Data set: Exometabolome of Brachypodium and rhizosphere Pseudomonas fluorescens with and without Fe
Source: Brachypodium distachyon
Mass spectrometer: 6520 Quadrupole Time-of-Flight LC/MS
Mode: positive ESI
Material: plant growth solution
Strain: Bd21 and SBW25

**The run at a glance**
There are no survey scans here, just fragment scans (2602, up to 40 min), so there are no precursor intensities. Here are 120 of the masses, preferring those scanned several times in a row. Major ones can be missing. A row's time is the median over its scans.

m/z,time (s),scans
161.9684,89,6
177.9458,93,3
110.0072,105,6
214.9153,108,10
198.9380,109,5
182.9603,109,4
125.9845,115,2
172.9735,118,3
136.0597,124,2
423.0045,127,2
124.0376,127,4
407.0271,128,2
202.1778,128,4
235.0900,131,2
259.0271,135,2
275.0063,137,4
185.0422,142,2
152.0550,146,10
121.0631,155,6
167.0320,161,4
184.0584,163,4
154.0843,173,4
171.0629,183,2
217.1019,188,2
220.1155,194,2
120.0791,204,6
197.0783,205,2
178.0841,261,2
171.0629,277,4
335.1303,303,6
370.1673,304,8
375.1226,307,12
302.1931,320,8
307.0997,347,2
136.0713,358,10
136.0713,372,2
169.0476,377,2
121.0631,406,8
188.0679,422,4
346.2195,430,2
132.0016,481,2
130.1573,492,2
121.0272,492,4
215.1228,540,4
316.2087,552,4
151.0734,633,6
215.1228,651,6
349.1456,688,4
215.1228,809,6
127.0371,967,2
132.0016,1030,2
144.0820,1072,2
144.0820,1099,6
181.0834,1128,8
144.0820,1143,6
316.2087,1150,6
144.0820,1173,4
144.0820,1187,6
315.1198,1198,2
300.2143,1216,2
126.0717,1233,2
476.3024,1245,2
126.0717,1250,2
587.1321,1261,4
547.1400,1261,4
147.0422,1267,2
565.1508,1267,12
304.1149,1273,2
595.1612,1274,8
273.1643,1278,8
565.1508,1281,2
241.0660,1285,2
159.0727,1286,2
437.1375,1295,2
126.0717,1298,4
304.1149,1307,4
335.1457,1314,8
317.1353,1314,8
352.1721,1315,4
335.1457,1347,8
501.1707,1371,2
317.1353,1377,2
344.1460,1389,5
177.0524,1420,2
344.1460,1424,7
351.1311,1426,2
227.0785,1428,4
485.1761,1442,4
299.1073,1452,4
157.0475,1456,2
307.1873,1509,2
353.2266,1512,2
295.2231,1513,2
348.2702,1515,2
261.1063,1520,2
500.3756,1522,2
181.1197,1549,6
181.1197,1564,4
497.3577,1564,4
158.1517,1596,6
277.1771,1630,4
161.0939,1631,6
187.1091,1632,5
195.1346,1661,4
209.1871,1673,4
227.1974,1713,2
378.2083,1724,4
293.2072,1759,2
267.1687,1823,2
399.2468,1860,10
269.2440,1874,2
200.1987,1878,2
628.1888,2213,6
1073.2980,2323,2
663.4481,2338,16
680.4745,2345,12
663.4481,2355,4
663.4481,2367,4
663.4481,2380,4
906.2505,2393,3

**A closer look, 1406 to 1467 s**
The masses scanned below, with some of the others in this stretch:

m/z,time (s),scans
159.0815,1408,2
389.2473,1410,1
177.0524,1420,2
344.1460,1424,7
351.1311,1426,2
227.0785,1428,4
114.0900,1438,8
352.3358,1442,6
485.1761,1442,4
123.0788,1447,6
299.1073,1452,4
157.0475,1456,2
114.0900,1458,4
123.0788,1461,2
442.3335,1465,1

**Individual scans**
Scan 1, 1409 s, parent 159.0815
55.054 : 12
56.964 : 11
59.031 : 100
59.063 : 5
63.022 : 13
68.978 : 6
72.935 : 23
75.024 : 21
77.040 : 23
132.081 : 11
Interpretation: Low-mass fragments fit 63.022 C5H3+, 55.054 C4H7+.

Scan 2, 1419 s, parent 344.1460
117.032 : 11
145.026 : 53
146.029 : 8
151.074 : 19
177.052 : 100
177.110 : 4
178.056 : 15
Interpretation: [M+H]+, C19H21NO5, COc1cc(C=CC(O)=NCCc2ccc(O)c(OC)c2)ccc1O, n-feruloyl-3-methoxytyramine [level 2] No standard was run, so an isomer is possible.
Annotated peaks:
177.052 = C10H9O3+
151.074 = C9H11O2+
117.032 = C8H5O+

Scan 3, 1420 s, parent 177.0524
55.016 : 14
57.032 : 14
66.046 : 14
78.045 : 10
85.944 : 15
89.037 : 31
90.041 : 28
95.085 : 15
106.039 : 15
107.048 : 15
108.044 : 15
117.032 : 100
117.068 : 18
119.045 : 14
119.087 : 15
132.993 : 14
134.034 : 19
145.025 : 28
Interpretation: Ion C10H9O3+, likely [M+H]+ of C10H8O3; structure open. Some main peaks are unassigned, so the spectrum may be mixed.

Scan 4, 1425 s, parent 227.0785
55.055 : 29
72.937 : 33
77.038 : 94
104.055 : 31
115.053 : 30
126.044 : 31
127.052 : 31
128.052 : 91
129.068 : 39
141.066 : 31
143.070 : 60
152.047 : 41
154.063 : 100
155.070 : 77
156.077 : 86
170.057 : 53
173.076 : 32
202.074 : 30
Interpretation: Ion formula probably C13H11N2O2+. A better scan would help confirm this. Some main peaks are unassigned, so the spectrum may be mixed.

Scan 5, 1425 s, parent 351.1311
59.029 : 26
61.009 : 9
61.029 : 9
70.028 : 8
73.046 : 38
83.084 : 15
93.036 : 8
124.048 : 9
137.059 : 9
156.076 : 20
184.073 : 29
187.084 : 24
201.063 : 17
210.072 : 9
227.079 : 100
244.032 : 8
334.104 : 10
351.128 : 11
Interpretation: [M+H]+ of C20H18N2O4, probably Moschamindole, COc1cc(C2Oc3ccc4[nH]cc5c4c3C2C(=O)NCC5)ccc1O.
Annotated peaks:
351.128 = C20H19N2O4+ (precursor)
334.104 = C20H16NO4+
227.079 = C13H11N2O2+ (piece *C1Oc2ccc3[nH]cc4c3c2C1C(=O)NCC4)
187.084 = C11H11N2O+
137.059 = C8H9O2+
83.084 = C6H11+
70.028 = C3H4NO+
Candidates for C20H18N2O4 [M+H]+, with the chance of each:
Moschamindole, COc1cc(C2Oc3ccc4[nH]cc5c4c3C2C(=O)NCC5)ccc1O (0.71)
other (0.29)

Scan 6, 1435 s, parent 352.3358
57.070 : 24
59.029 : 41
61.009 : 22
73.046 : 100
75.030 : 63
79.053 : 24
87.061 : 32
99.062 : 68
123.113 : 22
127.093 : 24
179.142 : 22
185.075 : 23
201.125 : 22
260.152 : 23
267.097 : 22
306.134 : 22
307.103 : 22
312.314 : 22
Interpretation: Low-mass fragments fit 57.070 C4H9+.

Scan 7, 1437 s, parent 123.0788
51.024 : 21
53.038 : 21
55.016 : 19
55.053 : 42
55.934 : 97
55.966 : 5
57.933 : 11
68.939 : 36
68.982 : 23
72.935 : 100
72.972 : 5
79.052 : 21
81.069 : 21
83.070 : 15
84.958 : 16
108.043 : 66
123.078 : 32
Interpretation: Ion formula probably C8H11O+. A better scan would help confirm this. Some main peaks are unassigned, so the spectrum may be mixed.

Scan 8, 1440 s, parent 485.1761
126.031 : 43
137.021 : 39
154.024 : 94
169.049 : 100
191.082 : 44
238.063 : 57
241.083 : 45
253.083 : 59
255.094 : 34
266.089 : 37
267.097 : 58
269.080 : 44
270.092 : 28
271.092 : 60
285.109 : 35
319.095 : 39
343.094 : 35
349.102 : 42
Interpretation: Ion formula probably C26H29O9+.
Annotated peaks:
349.102 = C21H17O5+
319.095 = C20H15O4+
285.109 = C17H17O4+
269.080 = C16H13O4+
253.083 = C16H13O3+
241.083 = C15H13O3+
169.049 = C8H9O4+
154.024 = C7H6O4+•
137.021 = C7H5O3+

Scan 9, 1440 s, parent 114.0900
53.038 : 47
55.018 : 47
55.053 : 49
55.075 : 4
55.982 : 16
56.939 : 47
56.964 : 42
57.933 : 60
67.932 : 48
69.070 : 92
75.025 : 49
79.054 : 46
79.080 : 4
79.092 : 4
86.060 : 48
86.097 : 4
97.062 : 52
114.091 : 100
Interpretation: Ion C6H12NO+, likely [M+H]+ of C6H11NO; structure open.
Annotated peaks:
114.091 = C6H12NO+ (precursor)
86.060 = C4H8NO+
79.054 = C6H7+
69.070 = C5H9+
55.053 = C4H7+
55.018 = C3H3O+
53.038 = C4H5+
Candidates for C6H11NO [M+H]+, with the chance of each:
Caprolactam, OC1=NCCCCC1 (0.17)
Cyclohexanone oxime, ON=C1CCCCC1 (0.03)
other (0.80)

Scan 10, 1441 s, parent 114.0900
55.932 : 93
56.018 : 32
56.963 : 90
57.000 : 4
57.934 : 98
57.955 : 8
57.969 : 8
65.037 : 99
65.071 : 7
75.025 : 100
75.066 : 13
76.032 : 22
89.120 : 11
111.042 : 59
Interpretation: The ion is C6H12NO+. A better scan would help confirm this. Some main peaks are unassigned, so the spectrum may be mixed.

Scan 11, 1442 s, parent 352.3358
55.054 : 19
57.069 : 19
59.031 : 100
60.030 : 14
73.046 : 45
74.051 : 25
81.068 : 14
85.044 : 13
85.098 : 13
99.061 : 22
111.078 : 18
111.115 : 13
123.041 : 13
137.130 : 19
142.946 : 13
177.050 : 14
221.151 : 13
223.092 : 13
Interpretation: Low-mass fragments fit 57.069 C4H9+, 55.054 C4H7+.

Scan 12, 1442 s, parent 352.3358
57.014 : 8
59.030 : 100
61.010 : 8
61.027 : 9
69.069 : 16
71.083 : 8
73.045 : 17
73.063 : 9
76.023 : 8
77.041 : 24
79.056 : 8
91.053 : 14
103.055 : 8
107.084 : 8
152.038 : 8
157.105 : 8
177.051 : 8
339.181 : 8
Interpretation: Low-mass fragments fit 107.084 C8H11+, 91.053 C7H7+, 69.069 C5H9+, 61.027 C2H5O2+.

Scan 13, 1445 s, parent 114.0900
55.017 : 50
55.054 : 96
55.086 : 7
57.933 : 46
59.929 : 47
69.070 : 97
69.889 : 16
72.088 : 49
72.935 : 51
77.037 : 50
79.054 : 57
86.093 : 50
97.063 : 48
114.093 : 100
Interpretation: Mass differences fit NH3 to 97.063, H2O + NH3 to 79.054, C3H9N to 55.017. Low-mass fragments fit 55.054 C4H7+, 55.017 C3H3O+.

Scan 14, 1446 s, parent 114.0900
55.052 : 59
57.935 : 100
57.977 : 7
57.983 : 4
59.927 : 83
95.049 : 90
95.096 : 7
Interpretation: Ion formula probably C6H12NO+. Some main peaks are unassigned, so the spectrum may be mixed.

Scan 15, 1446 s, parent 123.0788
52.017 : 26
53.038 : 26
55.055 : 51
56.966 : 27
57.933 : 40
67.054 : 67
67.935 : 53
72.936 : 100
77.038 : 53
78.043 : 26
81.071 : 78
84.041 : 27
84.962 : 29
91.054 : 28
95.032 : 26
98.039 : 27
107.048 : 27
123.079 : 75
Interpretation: Ion formula probably C8H11O+. A better scan would help confirm this. Some main peaks are unassigned, so the spectrum may be mixed.

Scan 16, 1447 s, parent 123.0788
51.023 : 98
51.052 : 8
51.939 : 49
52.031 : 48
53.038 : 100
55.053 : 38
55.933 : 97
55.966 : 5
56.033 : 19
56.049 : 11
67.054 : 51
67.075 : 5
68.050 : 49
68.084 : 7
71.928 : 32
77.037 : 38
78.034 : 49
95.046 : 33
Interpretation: Ion formula probably C8H11O+. Some main peaks are unassigned, so the spectrum may be mixed.

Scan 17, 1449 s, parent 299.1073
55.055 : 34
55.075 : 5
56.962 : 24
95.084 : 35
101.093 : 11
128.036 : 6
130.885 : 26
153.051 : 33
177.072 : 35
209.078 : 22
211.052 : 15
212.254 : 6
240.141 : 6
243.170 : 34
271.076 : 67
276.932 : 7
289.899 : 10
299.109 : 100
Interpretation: Ion formula probably C12H20NaO7+. A better scan would help confirm this.

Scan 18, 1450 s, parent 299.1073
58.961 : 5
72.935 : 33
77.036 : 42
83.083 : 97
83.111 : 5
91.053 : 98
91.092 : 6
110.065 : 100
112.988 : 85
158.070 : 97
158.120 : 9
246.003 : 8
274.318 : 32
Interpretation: Ion formula probably C12H20NaO7+. A better scan would help confirm this.

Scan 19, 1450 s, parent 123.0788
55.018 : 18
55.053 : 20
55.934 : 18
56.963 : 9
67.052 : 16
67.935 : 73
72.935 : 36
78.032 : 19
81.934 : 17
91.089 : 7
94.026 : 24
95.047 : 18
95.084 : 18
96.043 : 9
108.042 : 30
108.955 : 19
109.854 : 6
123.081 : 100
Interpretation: Ion formula probably C8H11O+. A better scan would help confirm this. Some main peaks are unassigned, so the spectrum may be mixed.

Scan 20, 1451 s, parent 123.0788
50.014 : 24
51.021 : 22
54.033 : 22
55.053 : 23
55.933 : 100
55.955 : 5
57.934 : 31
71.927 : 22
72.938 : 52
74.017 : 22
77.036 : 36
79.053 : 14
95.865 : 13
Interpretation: Ion formula probably C8H11O+. A better scan would help confirm this. Some main peaks are unassigned, so the spectrum may be mixed.

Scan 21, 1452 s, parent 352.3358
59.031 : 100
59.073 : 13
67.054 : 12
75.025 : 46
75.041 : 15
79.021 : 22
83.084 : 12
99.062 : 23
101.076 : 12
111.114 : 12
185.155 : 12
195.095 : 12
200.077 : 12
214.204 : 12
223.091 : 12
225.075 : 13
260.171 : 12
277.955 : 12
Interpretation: Low-mass fragments fit 83.084 C6H11+, 67.054 C5H7+.

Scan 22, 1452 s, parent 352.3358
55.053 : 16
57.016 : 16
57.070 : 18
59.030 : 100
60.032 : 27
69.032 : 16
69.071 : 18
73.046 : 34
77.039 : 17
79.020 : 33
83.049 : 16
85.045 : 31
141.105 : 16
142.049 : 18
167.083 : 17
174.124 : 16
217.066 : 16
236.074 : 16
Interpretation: Low-mass fragments fit 142.049 C6H8NO3+, 83.049 C5H7O+, 57.070 C4H9+, 55.053 C4H7+.

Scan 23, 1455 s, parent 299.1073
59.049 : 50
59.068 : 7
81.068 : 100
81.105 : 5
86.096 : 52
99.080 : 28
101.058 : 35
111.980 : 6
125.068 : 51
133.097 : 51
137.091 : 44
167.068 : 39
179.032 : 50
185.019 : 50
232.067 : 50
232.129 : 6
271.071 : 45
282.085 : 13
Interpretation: Low-mass fragments fit 86.096 C5H12N+, 59.049 C3H7O+.

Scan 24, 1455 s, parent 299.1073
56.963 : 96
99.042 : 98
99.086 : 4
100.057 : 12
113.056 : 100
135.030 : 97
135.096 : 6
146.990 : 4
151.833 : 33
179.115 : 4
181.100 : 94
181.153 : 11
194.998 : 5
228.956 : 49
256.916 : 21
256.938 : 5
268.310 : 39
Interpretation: The ion is C12H20NaO7+. A better scan would help confirm this. Some main peaks are unassigned, so the spectrum may be mixed.

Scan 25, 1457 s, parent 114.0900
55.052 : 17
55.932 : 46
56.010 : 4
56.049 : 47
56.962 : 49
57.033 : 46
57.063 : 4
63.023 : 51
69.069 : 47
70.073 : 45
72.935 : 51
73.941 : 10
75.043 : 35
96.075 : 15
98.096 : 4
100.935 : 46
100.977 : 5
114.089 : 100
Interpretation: Mass differences fit CH3NO to 69.069. Low-mass fragments fit 98.096 C6H12N+, 69.069 C5H9+, 57.033 C3H5O+, 56.049 C3H6N+.

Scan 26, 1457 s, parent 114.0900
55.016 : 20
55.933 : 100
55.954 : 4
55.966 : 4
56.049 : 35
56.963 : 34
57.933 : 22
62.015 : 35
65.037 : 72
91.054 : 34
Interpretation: Ion formula probably C6H12NO+. Some main peaks are unassigned, so the spectrum may be mixed.

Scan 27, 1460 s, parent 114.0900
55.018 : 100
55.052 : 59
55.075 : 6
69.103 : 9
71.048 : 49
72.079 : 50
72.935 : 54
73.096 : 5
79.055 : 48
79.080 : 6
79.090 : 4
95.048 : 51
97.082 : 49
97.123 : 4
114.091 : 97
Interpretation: Ion C6H12NO+, likely [M+H]+ of C6H11NO; structure open.

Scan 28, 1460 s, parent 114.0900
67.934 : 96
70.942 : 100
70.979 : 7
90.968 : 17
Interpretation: Ion formula probably C6H12NO+. A better scan would help confirm this. Some main peaks are unassigned, so the spectrum may be mixed.

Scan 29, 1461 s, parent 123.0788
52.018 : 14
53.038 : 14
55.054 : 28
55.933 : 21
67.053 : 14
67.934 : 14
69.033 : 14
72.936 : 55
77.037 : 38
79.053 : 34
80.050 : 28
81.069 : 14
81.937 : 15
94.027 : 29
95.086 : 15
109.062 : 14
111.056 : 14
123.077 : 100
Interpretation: Mass differences fit C2H2O to 81.069, C2H6O to 77.037. Low-mass fragments fit 81.069 C6H9+, 80.050 C5H6N+, 55.054 C4H7+, 53.038 C4H5+, 52.018 C3H2N+.

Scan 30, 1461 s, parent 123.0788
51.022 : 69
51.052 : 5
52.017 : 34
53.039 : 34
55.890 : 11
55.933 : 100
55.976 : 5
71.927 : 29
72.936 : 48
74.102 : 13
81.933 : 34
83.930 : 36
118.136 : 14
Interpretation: Ion formula probably C8H11O+. A better scan would help confirm this. Some main peaks are unassigned, so the spectrum may be mixed.

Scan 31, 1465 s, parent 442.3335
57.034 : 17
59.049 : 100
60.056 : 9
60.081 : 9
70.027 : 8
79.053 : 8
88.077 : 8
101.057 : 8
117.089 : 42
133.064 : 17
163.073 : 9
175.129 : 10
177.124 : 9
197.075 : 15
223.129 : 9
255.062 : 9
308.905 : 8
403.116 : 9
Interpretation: [M+NH4]+ of C21H44O8, probably PPG (7), CC(O)COC(C)COC(C)COC(C)COC(C)COC(C)COC(C)CO.
Annotated peaks:
133.064 = C9H9O+
117.089 = C6H13O2+
79.053 = C6H7+
59.049 = C3H7O+
57.034 = C3H5O+
Candidates for C21H44O8 [M+NH4]+, with the chance of each:
PPG (7), CC(O)COC(C)COC(C)COC(C)COC(C)COC(C)COC(C)CO (0.83)
other (0.17)

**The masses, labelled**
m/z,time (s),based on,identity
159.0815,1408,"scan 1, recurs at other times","no label (perhaps background, or a peak's tail)"
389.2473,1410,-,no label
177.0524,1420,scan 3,probably C10H8O3 [M+H]+ (the spectrum may be mixed)
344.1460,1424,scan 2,"putatively n-feruloyl-3-methoxytyramine, C19H21NO5 [M+H]+"
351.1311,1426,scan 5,"likely Moschamindole, C20H18N2O4 [M+H]+"
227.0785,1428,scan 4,tentatively C13H11N2O2+ (the spectrum may be mixed)
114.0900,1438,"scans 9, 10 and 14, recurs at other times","probably C6H11NO [M+H]+ (perhaps background, or a peak's tail)"
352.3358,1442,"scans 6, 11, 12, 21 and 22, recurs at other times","no label (perhaps background, or a peak's tail)"
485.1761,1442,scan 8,tentatively C26H29O9+
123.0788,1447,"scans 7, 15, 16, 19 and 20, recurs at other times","tentatively C8H11O+ (the spectrum may be mixed) (perhaps background, or a peak's tail)"
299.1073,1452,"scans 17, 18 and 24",tentatively C12H20NaO7+
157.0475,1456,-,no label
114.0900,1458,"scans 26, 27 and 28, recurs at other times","probably C6H11NO [M+H]+ (perhaps background, or a peak's tail)"
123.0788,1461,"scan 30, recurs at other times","tentatively C8H11O+ (the spectrum may be mixed) (perhaps background, or a peak's tail)"
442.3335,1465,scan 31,"likely PPG (7), C21H44O8 [M+NH4]+, usually a lab contaminant"